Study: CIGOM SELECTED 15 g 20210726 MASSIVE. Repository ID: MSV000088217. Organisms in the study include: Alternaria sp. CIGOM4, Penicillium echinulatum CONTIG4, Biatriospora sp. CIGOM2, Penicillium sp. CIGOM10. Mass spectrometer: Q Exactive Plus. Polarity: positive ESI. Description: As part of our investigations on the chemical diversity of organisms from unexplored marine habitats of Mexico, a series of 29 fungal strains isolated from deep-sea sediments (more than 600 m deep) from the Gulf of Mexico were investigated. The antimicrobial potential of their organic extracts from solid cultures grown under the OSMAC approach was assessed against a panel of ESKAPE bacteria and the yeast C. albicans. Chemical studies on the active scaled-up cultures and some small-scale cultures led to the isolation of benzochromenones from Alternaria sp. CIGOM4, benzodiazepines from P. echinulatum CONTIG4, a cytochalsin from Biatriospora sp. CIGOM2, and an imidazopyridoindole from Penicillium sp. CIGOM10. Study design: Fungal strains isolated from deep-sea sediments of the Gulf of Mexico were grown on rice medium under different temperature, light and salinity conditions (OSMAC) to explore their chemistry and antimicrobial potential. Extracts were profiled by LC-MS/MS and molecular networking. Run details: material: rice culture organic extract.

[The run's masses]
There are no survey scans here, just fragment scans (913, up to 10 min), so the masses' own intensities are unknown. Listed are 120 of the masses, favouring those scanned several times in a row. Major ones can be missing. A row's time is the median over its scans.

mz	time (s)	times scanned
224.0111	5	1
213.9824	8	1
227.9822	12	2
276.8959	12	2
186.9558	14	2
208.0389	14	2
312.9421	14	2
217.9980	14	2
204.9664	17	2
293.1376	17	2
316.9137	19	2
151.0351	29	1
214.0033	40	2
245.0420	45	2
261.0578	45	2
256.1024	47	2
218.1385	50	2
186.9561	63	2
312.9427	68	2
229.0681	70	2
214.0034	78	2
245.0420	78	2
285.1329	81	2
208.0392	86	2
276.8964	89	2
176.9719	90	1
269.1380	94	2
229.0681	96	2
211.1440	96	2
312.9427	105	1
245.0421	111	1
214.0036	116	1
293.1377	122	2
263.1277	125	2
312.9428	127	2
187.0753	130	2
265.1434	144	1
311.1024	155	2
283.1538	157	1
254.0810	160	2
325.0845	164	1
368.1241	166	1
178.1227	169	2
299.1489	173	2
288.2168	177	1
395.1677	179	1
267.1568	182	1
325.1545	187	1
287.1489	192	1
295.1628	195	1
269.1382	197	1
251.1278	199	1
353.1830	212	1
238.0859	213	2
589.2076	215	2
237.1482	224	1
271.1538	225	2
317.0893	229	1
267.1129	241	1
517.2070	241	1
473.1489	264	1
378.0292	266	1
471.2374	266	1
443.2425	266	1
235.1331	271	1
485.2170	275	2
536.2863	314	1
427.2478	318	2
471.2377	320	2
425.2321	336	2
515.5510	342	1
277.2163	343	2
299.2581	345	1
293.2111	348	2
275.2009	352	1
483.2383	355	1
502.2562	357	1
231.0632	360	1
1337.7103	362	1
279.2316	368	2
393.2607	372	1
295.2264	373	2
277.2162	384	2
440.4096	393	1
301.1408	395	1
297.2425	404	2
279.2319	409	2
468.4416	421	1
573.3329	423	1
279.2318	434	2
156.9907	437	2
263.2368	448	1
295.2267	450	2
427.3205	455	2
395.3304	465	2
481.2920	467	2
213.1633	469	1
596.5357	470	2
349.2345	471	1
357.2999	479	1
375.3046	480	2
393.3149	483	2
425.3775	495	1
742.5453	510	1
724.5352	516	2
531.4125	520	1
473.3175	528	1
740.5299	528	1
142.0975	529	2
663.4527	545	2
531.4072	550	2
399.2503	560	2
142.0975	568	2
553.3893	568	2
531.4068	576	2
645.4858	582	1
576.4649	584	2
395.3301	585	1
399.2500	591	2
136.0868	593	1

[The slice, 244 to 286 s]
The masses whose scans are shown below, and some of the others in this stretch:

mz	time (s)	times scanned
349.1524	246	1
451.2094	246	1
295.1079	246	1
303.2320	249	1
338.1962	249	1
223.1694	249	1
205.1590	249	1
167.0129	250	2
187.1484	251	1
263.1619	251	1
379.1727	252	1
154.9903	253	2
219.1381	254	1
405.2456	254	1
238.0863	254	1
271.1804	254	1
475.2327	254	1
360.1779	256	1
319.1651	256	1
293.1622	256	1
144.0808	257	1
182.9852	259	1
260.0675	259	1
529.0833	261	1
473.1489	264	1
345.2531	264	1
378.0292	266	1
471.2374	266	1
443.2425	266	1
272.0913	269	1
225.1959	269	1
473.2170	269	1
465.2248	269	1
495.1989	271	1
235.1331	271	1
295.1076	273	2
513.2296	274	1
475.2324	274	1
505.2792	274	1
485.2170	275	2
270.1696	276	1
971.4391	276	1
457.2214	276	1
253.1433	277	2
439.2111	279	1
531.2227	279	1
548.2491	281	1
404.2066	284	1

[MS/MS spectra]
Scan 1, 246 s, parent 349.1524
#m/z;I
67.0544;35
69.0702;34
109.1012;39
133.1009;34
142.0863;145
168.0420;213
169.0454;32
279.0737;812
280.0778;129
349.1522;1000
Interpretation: Best ion formula, uncertain: C19H22N2NaO3+. Another ion of the same compound would help confirm this. Confidence 0.77.
Peak formulas, by exact mass:
  349.1522 C19H22N2NaO3+ (precursor)
  279.0737 C14H12N2NaO3+
  168.0420 C9H7NNaO+
  142.0863 C7H12NO2+
  133.1009 C10H13+
  109.1012 C8H13+
  69.0702 C5H9+
  67.0544 C5H7+

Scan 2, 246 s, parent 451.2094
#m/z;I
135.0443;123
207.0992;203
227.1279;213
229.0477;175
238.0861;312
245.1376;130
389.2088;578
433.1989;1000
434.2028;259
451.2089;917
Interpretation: Best ion formula, uncertain: C25H32NaO6+. Confidence 0.57.
Peak formulas, by exact mass:
  451.2089 C25H32NaO6+ (precursor)
  433.1989 C25H30NaO5+
  389.2088 C24H30NaO3+
  245.1376 C12H21O5+
  229.0477 C11H10NaO4+
  227.1279 C12H19O4+
  207.0992 C10H16NaO3+
  135.0443 C8H7O2+

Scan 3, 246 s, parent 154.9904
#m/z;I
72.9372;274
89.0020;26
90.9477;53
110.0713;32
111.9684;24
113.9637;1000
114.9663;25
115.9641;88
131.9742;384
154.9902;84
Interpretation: Likely inorganic or metal-containing ion. Confidence 0.80.

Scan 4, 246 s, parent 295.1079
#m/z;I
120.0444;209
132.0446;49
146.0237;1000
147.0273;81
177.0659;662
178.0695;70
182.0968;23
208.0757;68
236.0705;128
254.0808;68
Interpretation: Level 2: cyclopenin | C17H14N2O3 | [M+H]+ | C1(c2ccccc2)OC12C(=O)Nc1ccccc1C(=O)N2C.
Peak formulas, by exact mass:
  236.0705 C15H10NO2+
  208.0757 C14H10NO+
  182.0968 C13H12N+
  177.0659 C9H9N2O2+
  132.0446 C8H6NO+
  120.0444 C7H6NO+

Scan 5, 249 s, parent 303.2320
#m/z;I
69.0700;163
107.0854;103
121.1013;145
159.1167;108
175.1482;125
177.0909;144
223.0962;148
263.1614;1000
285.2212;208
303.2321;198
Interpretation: Ion formula C20H31O2+; adduct and structure open.

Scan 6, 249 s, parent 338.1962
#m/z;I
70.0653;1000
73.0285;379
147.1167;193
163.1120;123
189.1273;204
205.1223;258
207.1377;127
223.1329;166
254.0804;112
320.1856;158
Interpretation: C18H28NO5+; most likely C18H27NO5 as [M+H]+. No structure assigned. Confidence 0.80.
Peak formulas, by exact mass:
  320.1856 C18H26NO4+
  223.1329 C13H19O3+
  207.1377 C13H19O2+
  205.1223 C13H17O2+
  189.1273 C13H17O+
  163.1120 C11H15O+
  147.1167 C11H15+
  73.0285 C3H5O2+
  70.0653 C4H8N+

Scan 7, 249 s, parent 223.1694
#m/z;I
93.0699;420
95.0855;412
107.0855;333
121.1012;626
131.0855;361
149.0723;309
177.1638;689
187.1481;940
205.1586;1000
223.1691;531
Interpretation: Ion formula C14H23O2+; adduct and structure open. Confidence 1.00.
Peak formulas, by exact mass:
  223.1691 C14H23O2+ (precursor)
  205.1586 C14H21O+
  187.1481 C14H19+
  177.1638 C13H21+
  121.1012 C9H13+
  107.0855 C8H11+
  95.0855 C7H11+
  93.0699 C7H9+

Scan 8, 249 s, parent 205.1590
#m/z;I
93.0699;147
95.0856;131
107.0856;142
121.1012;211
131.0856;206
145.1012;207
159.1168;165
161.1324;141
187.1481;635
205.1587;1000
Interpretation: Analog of b-Caryophyllene oxide (C=C1CCC2OC2(C)CCC2C1CC2(C)C); mass difference -16.0313, -CH4. Likely C14H20O, observed as [M+H]+. The scaffold is a hypothesis.
Peak formulas, by exact mass:
  205.1587 C14H21O+ (precursor)
  187.1481 C14H19+
  161.1324 C12H17+
  159.1168 C12H15+
  145.1012 C11H13+
  131.0856 C10H11+
  121.1012 C9H13+
  107.0856 C8H11+
  95.0856 C7H11+
  93.0699 C7H9+

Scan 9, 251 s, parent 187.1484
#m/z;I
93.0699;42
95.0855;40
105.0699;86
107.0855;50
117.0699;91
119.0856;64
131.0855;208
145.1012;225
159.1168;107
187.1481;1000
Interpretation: Elutes with scan 8, and together they fit one molecule, C14H20O, as [M+H]+ there and [M+H-H2O]+ here. The ion is then C14H19+.
Peak formulas, by exact mass:
  187.1481 C14H19+ (precursor)
  159.1168 C12H15+
  145.1012 C11H13+
  131.0855 C10H11+
  119.0856 C9H11+
  117.0699 C9H9+
  107.0855 C8H11+
  105.0699 C8H9+
  95.0855 C7H11+
  93.0699 C7H9+

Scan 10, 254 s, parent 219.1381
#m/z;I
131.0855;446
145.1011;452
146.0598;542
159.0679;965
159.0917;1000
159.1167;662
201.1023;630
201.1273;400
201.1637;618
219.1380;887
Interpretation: Ion formula C14H19O2+; adduct and structure open. Confidence 0.96.
Peak formulas, by exact mass:
  219.1380 C14H19O2+ (precursor)
  201.1273 C14H17O+
  159.1167 C12H15+
  145.1011 C11H13+
  131.0855 C10H11+

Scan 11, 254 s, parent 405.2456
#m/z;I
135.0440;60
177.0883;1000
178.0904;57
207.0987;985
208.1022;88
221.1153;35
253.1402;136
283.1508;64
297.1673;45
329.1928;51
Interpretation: [M+H]+ of C16H32N6O6, probably CCOCN(COC)c1nc(N(COC)COC)nc(N(COC)COC)n1. Confidence 0.70.
Possible structures for C16H32N6O6 [M+H]+ (probability):
  CCOCN(COC)c1nc(N(COC)COC)nc(N(COC)COC)n1: 0.70
  none of these: 0.30
Peak formulas, by exact mass:
  329.1928 C13H25N6O4+
  253.1402 C9H21N2O6+
  207.0987 C8H11N6O+
  177.0883 C7H9N6+
  135.0440 C8H7O2+

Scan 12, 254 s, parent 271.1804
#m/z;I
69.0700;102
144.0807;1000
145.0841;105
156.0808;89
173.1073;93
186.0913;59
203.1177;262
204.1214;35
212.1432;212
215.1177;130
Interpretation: C17H23N2O+; most likely C17H22N2O as [M+H]+. No structure assigned. Confidence 0.99.
Possible structures for C17H22N2O [M+H]+ (probability):
  N-[2-[2-(3-methylbut-2-enyl)-1H-indol-3-yl]ethyl]acetamide, CC(=O)NCCc1c(CC=C(C)C)[nH]c2ccccc12: 0.17
  Brocaeloid C, C=CC(C)(C)c1[nH]c2ccccc2c1CCNC(C)=O: 0.05
  none of these: 0.78
Peak formulas, by exact mass:
  215.1177 C13H15N2O+
  212.1432 C15H18N+
  203.1177 C12H15N2O+
  186.0913 C12H12NO+
  173.1073 C11H13N2+
  156.0808 C11H10N+
  144.0807 C10H10N+
  69.0700 C5H9+

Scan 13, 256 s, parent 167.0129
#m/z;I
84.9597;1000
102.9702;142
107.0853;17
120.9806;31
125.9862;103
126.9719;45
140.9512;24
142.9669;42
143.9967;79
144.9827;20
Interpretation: Likely inorganic or metal-containing ion. Confidence 0.80.

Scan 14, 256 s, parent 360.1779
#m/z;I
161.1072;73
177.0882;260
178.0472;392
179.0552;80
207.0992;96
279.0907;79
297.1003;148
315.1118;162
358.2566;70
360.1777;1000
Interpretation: Best ion formula, uncertain: C18H27NNaO5+. Confidence 0.67.
Peak formulas, by exact mass:
  360.1777 C18H27NNaO5+ (precursor)
  207.0992 C10H16NaO3+
  178.0472 C7H9NNaO3+
  177.0882 C9H14NaO2+

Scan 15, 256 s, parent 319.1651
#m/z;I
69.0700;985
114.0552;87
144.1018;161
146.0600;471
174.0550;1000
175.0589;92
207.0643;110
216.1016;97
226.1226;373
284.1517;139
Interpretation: C17H23N2O4+; most likely C17H22N2O4 as [M+H]+. No structure assigned. Confidence 0.83.
Peak formulas, by exact mass:
  284.1517 C17H20N2O2+•
  226.1226 C15H16NO+
  216.1016 C13H14NO2+
  207.0643 C11H11O4+
  174.0550 C10H8NO2+
  146.0600 C9H8NO+
  144.1018 C7H14NO2+
  114.0552 C5H8NO2+
  69.0700 C5H9+

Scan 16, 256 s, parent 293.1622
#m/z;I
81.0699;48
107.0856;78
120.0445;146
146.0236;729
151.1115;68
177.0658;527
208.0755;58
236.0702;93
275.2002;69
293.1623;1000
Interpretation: Elutes with scan 12, and together they fit one molecule, C17H22N2O, as [M+H]+ there and [M+Na]+ here. The ion is then C17H22N2NaO+.

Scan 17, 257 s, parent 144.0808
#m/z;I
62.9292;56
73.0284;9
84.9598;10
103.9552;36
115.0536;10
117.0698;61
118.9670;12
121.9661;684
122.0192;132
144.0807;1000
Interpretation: Likely inorganic or metal-containing ion. Confidence 0.80.

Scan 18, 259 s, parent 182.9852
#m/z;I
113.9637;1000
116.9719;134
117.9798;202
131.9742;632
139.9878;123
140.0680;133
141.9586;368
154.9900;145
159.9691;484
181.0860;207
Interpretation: Likely inorganic or metal-containing ion. Confidence 0.80.

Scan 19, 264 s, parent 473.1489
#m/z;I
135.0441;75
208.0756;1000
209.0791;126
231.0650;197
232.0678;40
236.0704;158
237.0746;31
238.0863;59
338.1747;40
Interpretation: Candidate ion formulas, none certain: C22H25N4O6S+ 0.45. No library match.

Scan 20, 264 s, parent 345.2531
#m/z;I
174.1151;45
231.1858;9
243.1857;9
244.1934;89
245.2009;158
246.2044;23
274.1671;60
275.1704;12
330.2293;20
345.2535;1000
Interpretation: C21H33N2O2+; most likely C21H32N2O2 as [M+H]+. No structure assigned. Confidence 0.74.
Peak formulas, by exact mass:
  345.2535 C21H33N2O2+ (precursor)
  330.2293 C20H30N2O2+•
  274.1671 C16H22N2O2+•
  245.2009 C16H25N2+
  244.1934 C16H24N2+•
  243.1857 C16H23N2+
  231.1858 C15H23N2+
  174.1151 C11H14N2+•

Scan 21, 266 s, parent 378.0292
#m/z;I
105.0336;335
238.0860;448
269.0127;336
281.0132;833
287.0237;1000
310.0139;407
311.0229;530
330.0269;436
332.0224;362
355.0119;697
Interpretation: Neutral losses: CH4S to 330.0269. Formula: undetermined. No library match.

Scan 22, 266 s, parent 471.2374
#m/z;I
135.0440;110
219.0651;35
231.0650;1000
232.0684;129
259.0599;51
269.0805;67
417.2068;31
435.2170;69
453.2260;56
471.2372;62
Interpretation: C27H35O7+; most likely C27H34O7 as [M+H]+. No structure assigned. Confidence 0.99.
Possible structures for C27H34O7 [M+H]+ (probability):
  Arigsugacin I, COc1ccc(-c2cc3c(c(=O)o2)CC2(O)C(C)(CCC4(O)C(C)(C)C(O)CCC24C)O3)cc1: 0.06
  COc1ccc(-c2cc3c(c(=O)o2)C(O)C2C(C)(CCC4(O)C(C)(C)C(O)CCC24C)O3)cc1 (in silico): 0.04
  none of these: 0.90
Peak formulas, by exact mass:
  471.2372 C27H35O7+ (precursor)
  453.2260 C27H33O6+
  435.2170 C27H31O5+
  269.0805 C16H13O4+
  259.0599 C14H11O5+
  231.0650 C13H11O4+
  135.0440 C8H7O2+

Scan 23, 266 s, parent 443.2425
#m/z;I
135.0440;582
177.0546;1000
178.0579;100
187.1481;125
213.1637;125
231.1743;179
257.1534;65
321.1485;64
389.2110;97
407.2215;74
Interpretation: C26H35O6+; most likely C26H34O6 as [M+H]+. No structure assigned. Confidence 0.99.
Peak formulas, by exact mass:
  407.2215 C26H31O4+
  389.2110 C26H29O3+
  257.1534 C17H21O2+
  231.1743 C16H23O+
  213.1637 C16H21+
  187.1481 C14H19+
  177.0546 C10H9O3+
  135.0440 C8H7O2+

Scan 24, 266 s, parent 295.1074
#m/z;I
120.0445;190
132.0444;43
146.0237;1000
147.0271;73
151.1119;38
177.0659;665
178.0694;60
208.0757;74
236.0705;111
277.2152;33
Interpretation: Tentative: cyclopenin (C17H14N2O3, [M+H]+), CN1C(=O)c2ccccc2NC(=O)C12OC2c1ccccc1, or a close isomer.
Peak formulas, by exact mass:
  236.0705 C15H10NO2+
  208.0757 C14H10NO+
  177.0659 C9H9N2O2+
  132.0444 C8H6NO+
  120.0445 C7H6NO+

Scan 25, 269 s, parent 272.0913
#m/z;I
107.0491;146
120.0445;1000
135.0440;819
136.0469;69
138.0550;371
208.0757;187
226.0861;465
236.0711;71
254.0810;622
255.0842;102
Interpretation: C15H14NO4+; most likely C15H13NO4 as [M+H]+. No structure assigned. Confidence 0.99.
Possible structures for C15H13NO4 [M+H]+ (probability):
  2-[[carboxy(phenyl)methyl]amino]benzoic acid, O=C(O)c1ccccc1NC(C(=O)O)c1ccccc1: 0.28
  none of these: 0.72
Peak formulas, by exact mass:
  254.0810 C15H12NO3+
  236.0711 C15H10NO2+
  226.0861 C14H12NO2+
  208.0757 C14H10NO+
  138.0550 C7H8NO2+
  135.0440 C8H7O2+
  120.0445 C7H6NO+
  107.0491 C7H7O+

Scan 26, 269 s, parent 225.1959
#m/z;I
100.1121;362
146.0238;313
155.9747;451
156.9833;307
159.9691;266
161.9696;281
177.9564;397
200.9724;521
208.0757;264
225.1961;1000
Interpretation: Best ion formula, uncertain: C13H25N2O+. This spectrum alone may not be enough to confirm it. Some main peaks are unassigned, so the spectrum may be mixed.

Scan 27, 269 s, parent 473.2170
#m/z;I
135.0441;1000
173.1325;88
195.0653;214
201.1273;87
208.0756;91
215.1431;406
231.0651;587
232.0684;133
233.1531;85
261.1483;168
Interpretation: Best ion formula, uncertain: C26H33O8+. Confidence 0.54.
Peak formulas, by exact mass:
  261.1483 C16H21O3+
  233.1531 C15H21O2+
  231.0651 C13H11O4+
  215.1431 C15H19O+
  201.1273 C14H17O+
  195.0653 C10H11O4+
  173.1325 C13H17+
  135.0441 C8H7O2+

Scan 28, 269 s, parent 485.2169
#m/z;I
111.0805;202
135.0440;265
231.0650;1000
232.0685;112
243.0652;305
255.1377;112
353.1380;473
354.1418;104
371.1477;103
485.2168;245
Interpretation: C27H33O8+; most likely C27H32O8 as [M+H]+. No structure assigned. Confidence 0.95.
Possible structures for C27H32O8 [M+H]+ (probability):
  Arisugacin O, COc1ccc(-c2cc3c(c(=O)o2)CC2(O)C(C)(CCC4(O)C(C)(C)C(O)CC(=O)C24C)O3)cc1: 0.16
  Isoterreulactone A, COc1ccc(-c2cc3c(c(=O)o2)CC2(O)C(C)(CCC4(O)C(C)(C)OC(=O)CCC42C)O3)cc1: 0.07
  COc1ccc(-c2cc3c(c(=O)o2)CC2C(C)(CCC4(O)C(C)(C)OC(=O)C(O)CC24C)O3)cc1: 0.03
  none of these: 0.74
Peak formulas, by exact mass:
  485.2168 C27H33O8+ (precursor)
  353.1380 C21H21O5+
  255.1377 C17H19O2+
  243.0652 C14H11O4+
  231.0650 C13H11O4+
  135.0440 C8H7O2+
  111.0805 C7H11O+

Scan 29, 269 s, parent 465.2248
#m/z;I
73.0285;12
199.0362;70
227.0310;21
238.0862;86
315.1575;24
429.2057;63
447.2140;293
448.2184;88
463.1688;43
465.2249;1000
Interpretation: Comes out with scan 23, and the two masses fit one molecule, C26H34O6, as [M+H]+ there and [M+Na]+ here. So this ion is probably C26H34NaO6+.
Peak formulas, by exact mass:
  465.2249 C26H34NaO6+ (precursor)
  447.2140 C26H32NaO5+
  315.1575 C17H24NaO4+
  227.0310 C11H8NaO4+
  199.0362 C10H8NaO3+
  73.0285 C3H5O2+

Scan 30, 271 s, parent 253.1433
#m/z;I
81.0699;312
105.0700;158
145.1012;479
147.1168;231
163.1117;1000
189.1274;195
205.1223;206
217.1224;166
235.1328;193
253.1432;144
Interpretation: Ion formula C14H21O4+; adduct and structure open. Confidence 1.00.
Peak formulas, by exact mass:
  253.1432 C14H21O4+ (precursor)
  235.1328 C14H19O3+
  217.1224 C14H17O2+
  205.1223 C13H17O2+
  189.1274 C13H17O+
  163.1117 C11H15O+
  147.1168 C11H15+
  145.1012 C11H13+
  105.0700 C8H9+
  81.0699 C6H9+

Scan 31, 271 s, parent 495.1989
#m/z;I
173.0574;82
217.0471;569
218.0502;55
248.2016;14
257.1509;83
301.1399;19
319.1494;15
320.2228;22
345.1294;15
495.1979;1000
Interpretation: C26H32NaO8+; most likely C26H32O8 as [M+Na]+. No structure assigned. Confidence 0.97.
Peak formulas, by exact mass:
  495.1979 C26H32NaO8+ (precursor)
  257.1509 C15H22NaO2+
  217.0471 C10H10NaO4+
  173.0574 C9H10NaO2+

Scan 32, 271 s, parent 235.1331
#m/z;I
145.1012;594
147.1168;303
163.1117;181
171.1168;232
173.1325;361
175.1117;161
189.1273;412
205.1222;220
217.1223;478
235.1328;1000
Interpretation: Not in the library, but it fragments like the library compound (CC(C(=O)O)=C1CCC2(C)CCC(=O)C(C)C2C1=O) offset by -30.0106 = -CH2O. Ion C14H19O3+, neutral C14H18O3. Treat the relationship as a lead only.
Peak formulas, by exact mass:
  235.1328 C14H19O3+ (precursor)
  217.1223 C14H17O2+
  205.1222 C13H17O2+
  189.1273 C13H17O+
  175.1117 C12H15O+
  173.1325 C13H17+
  171.1168 C13H15+
  163.1117 C11H15O+
  147.1168 C11H15+
  145.1012 C11H13+

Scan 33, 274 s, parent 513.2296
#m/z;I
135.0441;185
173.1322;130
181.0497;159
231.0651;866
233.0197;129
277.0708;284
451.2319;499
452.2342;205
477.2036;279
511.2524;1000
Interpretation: Low-mass fragments fit 173.1322 C13H17+. Formula: undetermined. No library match.

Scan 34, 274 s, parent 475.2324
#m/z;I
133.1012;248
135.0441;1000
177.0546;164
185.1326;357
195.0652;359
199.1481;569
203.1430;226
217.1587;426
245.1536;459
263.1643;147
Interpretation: Best ion formula, uncertain: C26H35O8+. Confidence 0.70.
Peak formulas, by exact mass:
  263.1643 C16H23O3+
  245.1536 C16H21O2+
  217.1587 C15H21O+
  203.1430 C14H19O+
  199.1481 C15H19+
  195.0652 C10H11O4+
  185.1326 C14H17+
  177.0546 C10H9O3+
  135.0441 C8H7O2+
  133.1012 C10H13+

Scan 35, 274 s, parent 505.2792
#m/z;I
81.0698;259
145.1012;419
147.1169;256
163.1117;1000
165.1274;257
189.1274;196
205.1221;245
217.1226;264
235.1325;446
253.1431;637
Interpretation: Best ion formula, uncertain: C28H41O8+. Confidence 0.83.
Peak formulas, by exact mass:
  253.1431 C14H21O4+
  235.1325 C14H19O3+
  217.1226 C14H17O2+
  205.1221 C13H17O2+
  189.1274 C13H17O+
  165.1274 C11H17O+
  163.1117 C11H15O+
  147.1169 C11H15+
  145.1012 C11H13+
  81.0698 C6H9+

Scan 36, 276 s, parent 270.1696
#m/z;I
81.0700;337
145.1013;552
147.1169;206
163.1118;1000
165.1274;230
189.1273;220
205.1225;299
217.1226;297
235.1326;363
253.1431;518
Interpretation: Ion formula C14H24NO4+; adduct and structure open. Confidence 1.00.
Peak formulas, by exact mass:
  253.1431 C14H21O4+
  235.1326 C14H19O3+
  217.1226 C14H17O2+
  205.1225 C13H17O2+
  189.1273 C13H17O+
  165.1274 C11H17O+
  163.1118 C11H15O+
  147.1169 C11H15+
  145.1013 C11H13+
  81.0700 C6H9+

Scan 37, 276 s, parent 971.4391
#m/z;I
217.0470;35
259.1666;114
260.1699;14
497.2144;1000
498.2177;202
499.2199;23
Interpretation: Best ion formula, uncertain: C52H68NaO16+. Confidence 0.73.
Peak formulas, by exact mass:
  497.2144 C26H34NaO8+
  259.1666 C15H24NaO2+

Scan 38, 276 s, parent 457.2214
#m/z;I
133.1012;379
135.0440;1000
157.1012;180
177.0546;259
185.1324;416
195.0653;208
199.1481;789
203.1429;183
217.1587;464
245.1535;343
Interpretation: Best ion formula, uncertain: C26H33O7+. Confidence 0.55.
Possible structures for C26H32O7 [M+H]+ (probability):
  C=C1C(O)C(O)C2C(C(C)CC(OC(C)=O)C2(C)C)C1COc1ccc2ccc(=O)oc2c1: 0.14
  none of these: 0.86
Peak formulas, by exact mass:
  245.1535 C16H21O2+
  217.1587 C15H21O+
  203.1429 C14H19O+
  199.1481 C15H19+
  195.0653 C10H11O4+
  185.1324 C14H17+
  177.0546 C10H9O3+
  157.1012 C12H13+
  135.0440 C8H7O2+
  133.1012 C10H13+

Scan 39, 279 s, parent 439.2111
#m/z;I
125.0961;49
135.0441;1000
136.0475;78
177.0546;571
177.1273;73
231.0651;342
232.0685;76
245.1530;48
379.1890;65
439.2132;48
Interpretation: Best ion formula, uncertain: C26H31O6+. Confidence 0.83.
Peak formulas, by exact mass:
  439.2132 C26H31O6+ (precursor)
  245.1530 C16H21O2+
  231.0651 C13H11O4+
  177.1273 C12H17O+
  177.0546 C10H9O3+
  135.0441 C8H7O2+
  125.0961 C8H13O+

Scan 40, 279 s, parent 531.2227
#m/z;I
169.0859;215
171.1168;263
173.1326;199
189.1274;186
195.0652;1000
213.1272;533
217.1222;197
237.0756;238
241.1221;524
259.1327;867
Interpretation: Best ion formula, uncertain: C28H35O10+. Confidence 0.57.
Peak formulas, by exact mass:
  259.1327 C16H19O3+
  241.1221 C16H17O2+
  237.0756 C12H13O5+
  217.1222 C14H17O2+
  213.1272 C15H17O+
  195.0652 C10H11O4+
  189.1274 C13H17O+
  173.1326 C13H17+
  171.1168 C13H15+
  169.0859 C9H13O3+

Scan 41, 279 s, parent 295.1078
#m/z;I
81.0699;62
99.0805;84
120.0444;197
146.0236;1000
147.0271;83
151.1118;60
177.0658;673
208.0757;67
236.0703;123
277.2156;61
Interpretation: Tentative: cyclopenin (C17H14N2O3, [M+H]+), CN1C(=O)c2ccccc2NC(=O)C12OC2c1ccccc1, or a close isomer.
Peak formulas, by exact mass:
  236.0703 C15H10NO2+
  208.0757 C14H10NO+
  177.0658 C9H9N2O2+
  120.0444 C7H6NO+

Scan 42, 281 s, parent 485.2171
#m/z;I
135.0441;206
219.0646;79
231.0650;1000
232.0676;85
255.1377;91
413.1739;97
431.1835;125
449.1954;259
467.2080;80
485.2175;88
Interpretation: Ion formula C27H33O8+; adduct and structure open. Confidence 1.00.
Peak formulas, by exact mass:
  485.2175 C27H33O8+ (precursor)
  467.2080 C27H31O7+
  449.1954 C27H29O6+
  413.1739 C27H25O4+
  255.1377 C17H19O2+
  231.0650 C13H11O4+
  219.0646 C12H11O4+
  135.0441 C8H7O2+

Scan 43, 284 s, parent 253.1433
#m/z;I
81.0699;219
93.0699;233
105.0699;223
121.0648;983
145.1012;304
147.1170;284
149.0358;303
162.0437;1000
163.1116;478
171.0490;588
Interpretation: C14H21O4+; most likely C14H20O4 as [M+H]+. No structure assigned. Confidence 0.91.
Possible structures for C14H20O4 [M+H]+ (probability):
  Talaperoxide d, CC1(C)CCC(=O)C2(C)OOC3CC12CCC3=O: 0.06
  C=C(C)C1CCC2(C)COC3(O)CC(=O)OC23C1: 0.04
  none of these: 0.90
Peak formulas, by exact mass:
  163.1116 C11H15O+
  147.1170 C11H15+
  145.1012 C11H13+
  121.0648 C8H9O+
  105.0699 C8H9+
  93.0699 C7H9+
  81.0699 C6H9+

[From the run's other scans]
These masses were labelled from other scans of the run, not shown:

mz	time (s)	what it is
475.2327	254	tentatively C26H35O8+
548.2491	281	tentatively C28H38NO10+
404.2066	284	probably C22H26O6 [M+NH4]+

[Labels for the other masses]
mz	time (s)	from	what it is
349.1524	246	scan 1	tentatively C19H22N2NaO3+
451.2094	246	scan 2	tentatively C25H32NaO6+
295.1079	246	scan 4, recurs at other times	putatively cyclopenin, C17H14N2O3 [M+H]+ (perhaps background, or a peak's tail)
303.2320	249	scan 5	probably C20H31O2+
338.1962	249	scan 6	probably C18H27NO5 [M+H]+
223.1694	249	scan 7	C14H23O2+
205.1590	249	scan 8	probably C14H20O [M+H]+
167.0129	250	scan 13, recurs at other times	probably an inorganic or metal-containing ion (perhaps background, or a peak's tail)
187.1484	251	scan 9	C14H19+
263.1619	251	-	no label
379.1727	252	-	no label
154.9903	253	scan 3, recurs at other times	probably an inorganic or metal-containing ion (perhaps background, or a peak's tail)
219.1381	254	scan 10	C14H19O2+
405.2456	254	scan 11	likely CCOCN(COC)c1nc(N(COC)COC)nc(N(COC)COC)n1, C16H32N6O6 [M+H]+, usually a lab contaminant
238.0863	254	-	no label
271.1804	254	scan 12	probably C17H22N2O [M+H]+
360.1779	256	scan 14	tentatively C18H27NNaO5+
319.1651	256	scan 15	probably C17H22N2O4 [M+H]+
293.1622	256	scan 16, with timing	probably [M+Na]+ of the molecule that gives 271.1804 (C17H22N2O)
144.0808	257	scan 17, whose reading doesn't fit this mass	no label
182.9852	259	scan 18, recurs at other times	probably an inorganic or metal-containing ion (perhaps background, or a peak's tail)
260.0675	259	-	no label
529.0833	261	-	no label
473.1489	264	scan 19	no label
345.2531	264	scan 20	probably C21H32N2O2 [M+H]+
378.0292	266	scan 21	no label
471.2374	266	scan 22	probably C27H34O7 [M+H]+
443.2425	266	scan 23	probably C26H34O6 [M+H]+
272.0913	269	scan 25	probably C15H13NO4 [M+H]+
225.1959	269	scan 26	tentatively C13H25N2O+ (the spectrum may be mixed)
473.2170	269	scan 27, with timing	probably [M+H]+ of the molecule that gives 495.1989 (C26H32O8)
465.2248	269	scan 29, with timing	probably [M+Na]+ of the molecule that gives 443.2425 (C26H34O6)
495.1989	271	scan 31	probably C26H32O8 [M+Na]+
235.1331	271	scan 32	C14H19O3+
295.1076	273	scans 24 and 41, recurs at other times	tentatively cyclopenin or an isomer, C17H14N2O3 [M+H]+ (perhaps background, or a peak's tail)
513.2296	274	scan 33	no label
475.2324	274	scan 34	tentatively C26H35O8+
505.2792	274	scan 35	tentatively C28H41O8+
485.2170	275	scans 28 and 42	probably C27H32O8 [M+H]+
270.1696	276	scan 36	C14H24NO4+
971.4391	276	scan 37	tentatively C52H68NaO16+
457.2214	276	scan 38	tentatively C26H33O7+
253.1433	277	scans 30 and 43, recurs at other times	probably C14H20O4 [M+H]+ (perhaps background, or a peak's tail)
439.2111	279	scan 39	tentatively C26H31O6+
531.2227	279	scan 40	tentatively C28H35O10+

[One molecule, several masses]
- At 254 s, 2 masses probably come from one molecule, C17H22N2O: 271.1804 [M+H]+ and 293.1622 [M+Na]+.
- At 266 s, 2 masses probably come from one molecule, C26H34O6: 443.2425 [M+H]+ and 465.2248 [M+Na]+.
- At 271 s, 2 masses probably come from one molecule, C26H32O8: 495.1989 [M+Na]+ and 473.2170 [M+H]+.